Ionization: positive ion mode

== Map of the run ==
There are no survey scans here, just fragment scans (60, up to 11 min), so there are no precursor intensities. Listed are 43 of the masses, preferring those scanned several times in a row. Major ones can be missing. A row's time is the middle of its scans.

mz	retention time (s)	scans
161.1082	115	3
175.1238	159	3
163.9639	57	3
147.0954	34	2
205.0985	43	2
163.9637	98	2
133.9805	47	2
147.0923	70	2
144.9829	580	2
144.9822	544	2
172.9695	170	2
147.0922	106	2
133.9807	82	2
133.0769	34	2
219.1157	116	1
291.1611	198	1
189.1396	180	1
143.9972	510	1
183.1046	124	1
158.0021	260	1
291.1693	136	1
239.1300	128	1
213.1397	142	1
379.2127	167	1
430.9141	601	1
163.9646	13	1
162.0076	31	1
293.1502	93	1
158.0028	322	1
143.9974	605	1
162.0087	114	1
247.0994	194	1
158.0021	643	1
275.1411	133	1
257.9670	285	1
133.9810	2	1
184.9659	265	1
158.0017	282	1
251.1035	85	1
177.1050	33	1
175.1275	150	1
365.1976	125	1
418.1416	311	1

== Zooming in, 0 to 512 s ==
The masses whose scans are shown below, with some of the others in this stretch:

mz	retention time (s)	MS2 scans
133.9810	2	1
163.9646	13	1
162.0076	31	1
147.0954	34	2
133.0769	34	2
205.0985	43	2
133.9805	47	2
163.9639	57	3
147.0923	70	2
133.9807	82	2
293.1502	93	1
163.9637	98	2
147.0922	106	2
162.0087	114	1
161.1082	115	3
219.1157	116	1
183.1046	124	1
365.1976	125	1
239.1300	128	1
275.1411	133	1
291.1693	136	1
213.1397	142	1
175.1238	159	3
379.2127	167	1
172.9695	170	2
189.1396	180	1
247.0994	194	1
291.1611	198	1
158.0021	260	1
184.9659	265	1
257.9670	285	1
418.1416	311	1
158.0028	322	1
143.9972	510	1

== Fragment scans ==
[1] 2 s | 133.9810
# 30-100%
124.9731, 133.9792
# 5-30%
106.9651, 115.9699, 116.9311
Likely inorganic or metal-containing ion.

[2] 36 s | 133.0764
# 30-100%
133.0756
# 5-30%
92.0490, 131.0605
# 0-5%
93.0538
Composition C8H9N2+; not identified further.
Peak formulas, by exact mass: 133.0756 C8H9N2+ (precursor); 92.0490 C6H6N+

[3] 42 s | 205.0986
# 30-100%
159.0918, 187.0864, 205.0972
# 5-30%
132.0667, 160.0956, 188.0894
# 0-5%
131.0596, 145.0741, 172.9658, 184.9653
Ion C11H13N2O2+, likely [M+H]+ of C11H12N2O2; structure open. Class: Benzimidazoles.
Structure candidates for C11H12N2O2 [M+H]+, most likely first: 4-(1H-benzimidazol-2-yl)butanoic acid, O=C(O)CCCc1nc2ccccc2[nH]1 (59%); 4-(1H-pyrrolo[3,2-c]pyridin-4-yl)butanoic acid, O=C(O)CCCc1nccc2[nH]ccc12 (9%); something else (32%)
Peak formulas, by exact mass: 205.0972 C11H13N2O2+ (precursor); 187.0864 C11H11N2O+; 159.0918 C10H11N2+; 131.0596 C8H7N2+

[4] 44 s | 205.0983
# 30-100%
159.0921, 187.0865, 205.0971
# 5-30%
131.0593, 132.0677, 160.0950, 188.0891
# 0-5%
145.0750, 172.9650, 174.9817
Ion C11H13N2O2+, likely [M+H]+ of C11H12N2O2; structure open. Class: Benzimidazoles.
Structure candidates for C11H12N2O2 [M+H]+, most likely first: 4-(1H-benzimidazol-2-yl)butanoic acid, O=C(O)CCCc1nc2ccccc2[nH]1 (59%); 4-(1H-pyrrolo[3,2-c]pyridin-4-yl)butanoic acid, O=C(O)CCCc1nccc2[nH]ccc12 (9%); something else (32%)
Peak formulas, by exact mass: 205.0971 C11H13N2O2+ (precursor); 187.0865 C11H11N2O+; 159.0921 C10H11N2+; 131.0593 C8H7N2+

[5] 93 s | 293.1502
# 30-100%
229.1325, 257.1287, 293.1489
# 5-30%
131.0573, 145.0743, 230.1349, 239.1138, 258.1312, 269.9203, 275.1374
Neutral losses: H2O to 275.1374, 2 H2O to 257.1287, CH2O2 + H2O to 229.1325. Candidate ion formulas, none certain: C15H21N2O4+ 0.88. If right, neutral C15H20N2O4, [M+H]+. Under C15H21N2O4+: fragment formulas: 275.1374 C15H19N2O3+, 257.1287 C15H17N2O2+, 229.1325 C14H17N2O+, 145.0743 C9H9N2+.

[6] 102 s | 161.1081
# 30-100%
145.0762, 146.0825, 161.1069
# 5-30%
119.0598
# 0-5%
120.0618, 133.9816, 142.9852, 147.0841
Ion C10H13N2+, likely [M+H]+ of C10H12N2; structure open.
Structure candidates for C10H12N2 [M+H]+, most likely first: 2-propan-2-yl-1H-benzimidazole, CC(C)c1nc2ccccc2[nH]1 (35%); CC(C)c1cc2cccnc2[nH]1 (4%); something else (61%)
Peak formulas, by exact mass: 161.1069 C10H13N2+ (precursor); 145.0762 C9H9N2+; 119.0598 C7H7N2+

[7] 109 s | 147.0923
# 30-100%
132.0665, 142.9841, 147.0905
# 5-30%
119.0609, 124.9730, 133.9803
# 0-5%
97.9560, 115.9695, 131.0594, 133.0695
Tentatively 2-Ethylbenzimidazole, CCc1nc2ccccc2[nH]1 or a related isomer (C9H10N2, [M+H]+).

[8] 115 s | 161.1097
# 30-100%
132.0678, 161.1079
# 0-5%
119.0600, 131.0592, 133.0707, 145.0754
[M+H]+ of C10H12N2, probably 2-propyl-1H-benzimidazole, CCCc1nc2ccccc2[nH]1.
Structure candidates for C10H12N2 [M+H]+, most likely first: 2-propyl-1H-benzimidazole, CCCc1nc2ccccc2[nH]1 (83%); something else (17%)
Peak formulas, by exact mass: 161.1079 C10H13N2+ (precursor); 131.0592 C8H7N2+; 119.0600 C7H7N2+

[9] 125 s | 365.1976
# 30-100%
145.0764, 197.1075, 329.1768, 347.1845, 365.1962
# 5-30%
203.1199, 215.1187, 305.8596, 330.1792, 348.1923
Ion formula probably C21H25N4O2+.
Peak formulas, by exact mass: 365.1962 C21H25N4O2+ (precursor); 347.1845 C21H23N4O+; 329.1768 C21H21N4+; 215.1187 C13H15N2O+; 203.1199 C12H15N2O+; 197.1075 C13H13N2+; 145.0764 C9H9N2+

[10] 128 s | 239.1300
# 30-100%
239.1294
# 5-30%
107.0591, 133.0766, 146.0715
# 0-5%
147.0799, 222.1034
Ion C14H15N4+, likely [M+H]+ of C14H14N4; structure open.
Structure candidates for C14H14N4 [M+H]+, most likely first: 2-N-(2-methyl-3H-benzimidazol-5-yl)benzene-1,2-diamine, Cc1nc2ccc(Nc3ccccc3N)cc2[nH]1 (24%); 4-N-(2-methyl-3H-benzimidazol-5-yl)benzene-1,4-diamine, Cc1nc2ccc(Nc3ccc(N)cc3)cc2[nH]1 (4%); something else (72%)
Peak formulas, by exact mass: 239.1294 C14H15N4+ (precursor); 222.1034 C14H12N3+; 146.0715 C8H8N3+; 133.0766 C8H9N2+; 107.0591 C6H7N2+

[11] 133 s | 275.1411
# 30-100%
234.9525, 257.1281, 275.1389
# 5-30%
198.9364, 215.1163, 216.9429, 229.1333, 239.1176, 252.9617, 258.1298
Neutral losses: H2O to 257.1281, 2 H2O to 239.1176, CH2O2 to 229.1333, C2H4O2 to 215.1163.

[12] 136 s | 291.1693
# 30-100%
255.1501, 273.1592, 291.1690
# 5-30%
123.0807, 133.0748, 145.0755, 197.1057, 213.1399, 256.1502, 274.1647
Ion formula probably C16H23N2O3+. This scan alone may not settle the call.
Peak formulas, by exact mass: 291.1690 C16H23N2O3+ (precursor); 273.1592 C16H21N2O2+; 255.1501 C16H19N2O+; 213.1399 C14H17N2+; 197.1057 C13H13N2+; 145.0755 C9H9N2+; 133.0748 C8H9N2+; 123.0807 C8H11O+

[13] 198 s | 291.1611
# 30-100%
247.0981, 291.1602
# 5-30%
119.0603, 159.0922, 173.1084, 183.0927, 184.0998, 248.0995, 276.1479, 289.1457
Candidate ion formulas, none certain: C18H19N4+ 0.81. If right, neutral C18H18N4, [M+H]+. Under C18H19N4+: assigned product ions: 247.0981 C15H11N4+, 183.0927 C12H11N2+, 173.1084 C11H13N2+, 159.0922 C10H11N2+, 119.0603 C7H7N2+.

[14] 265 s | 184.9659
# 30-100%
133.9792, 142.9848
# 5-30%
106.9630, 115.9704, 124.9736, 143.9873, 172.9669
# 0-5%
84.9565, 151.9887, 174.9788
Likely inorganic or metal-containing ion.

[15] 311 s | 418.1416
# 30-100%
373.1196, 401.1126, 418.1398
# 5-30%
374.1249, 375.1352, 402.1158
Neutral losses: NH3 to 401.1126, CH3NO to 373.1196. Candidate ion formulas, none certain: C23H20N3O5+ 0.56; C20H24N3O5S+ 0.14. Under C23H20N3O5+: fragment formulas: 401.1126 C23H17N2O5+, 375.1352 C22H19N2O4+, 373.1196 C22H17N2O4+.

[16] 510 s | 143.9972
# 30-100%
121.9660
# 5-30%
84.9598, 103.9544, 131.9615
Likely inorganic or metal-containing ion.

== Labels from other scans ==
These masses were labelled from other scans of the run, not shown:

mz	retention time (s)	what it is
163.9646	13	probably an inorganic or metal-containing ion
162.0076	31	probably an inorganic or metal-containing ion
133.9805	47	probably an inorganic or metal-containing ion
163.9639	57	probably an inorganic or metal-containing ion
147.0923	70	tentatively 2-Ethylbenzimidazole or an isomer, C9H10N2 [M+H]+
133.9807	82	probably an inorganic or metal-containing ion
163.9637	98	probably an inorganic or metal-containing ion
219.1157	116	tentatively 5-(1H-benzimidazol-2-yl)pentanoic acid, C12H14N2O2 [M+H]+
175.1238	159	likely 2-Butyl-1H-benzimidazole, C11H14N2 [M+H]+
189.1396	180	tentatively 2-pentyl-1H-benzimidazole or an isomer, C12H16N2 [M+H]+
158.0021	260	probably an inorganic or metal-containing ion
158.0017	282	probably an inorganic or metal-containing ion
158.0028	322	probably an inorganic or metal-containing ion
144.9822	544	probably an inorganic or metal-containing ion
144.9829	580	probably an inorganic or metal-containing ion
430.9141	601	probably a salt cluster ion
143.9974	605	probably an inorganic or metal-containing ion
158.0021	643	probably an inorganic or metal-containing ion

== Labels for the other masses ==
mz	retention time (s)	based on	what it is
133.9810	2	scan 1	probably an inorganic or metal-containing ion
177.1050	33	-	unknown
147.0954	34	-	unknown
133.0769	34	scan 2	C8H9N2+
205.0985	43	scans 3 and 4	probably C11H12N2O2 [M+H]+
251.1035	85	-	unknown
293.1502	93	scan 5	unknown
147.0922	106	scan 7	tentatively 2-Ethylbenzimidazole or an isomer, C9H10N2 [M+H]+
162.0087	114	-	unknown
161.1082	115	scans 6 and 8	likely 2-propyl-1H-benzimidazole, C10H12N2 [M+H]+
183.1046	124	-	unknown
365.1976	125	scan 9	tentatively C21H25N4O2+
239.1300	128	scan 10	probably C14H14N4 [M+H]+
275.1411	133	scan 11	unknown
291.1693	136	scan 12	tentatively C16H23N2O3+
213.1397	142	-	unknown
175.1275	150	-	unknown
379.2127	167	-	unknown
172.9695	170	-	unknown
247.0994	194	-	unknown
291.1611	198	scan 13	unknown
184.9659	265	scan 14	probably an inorganic or metal-containing ion
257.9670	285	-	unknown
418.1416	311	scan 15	unknown
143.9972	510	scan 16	probably an inorganic or metal-containing ion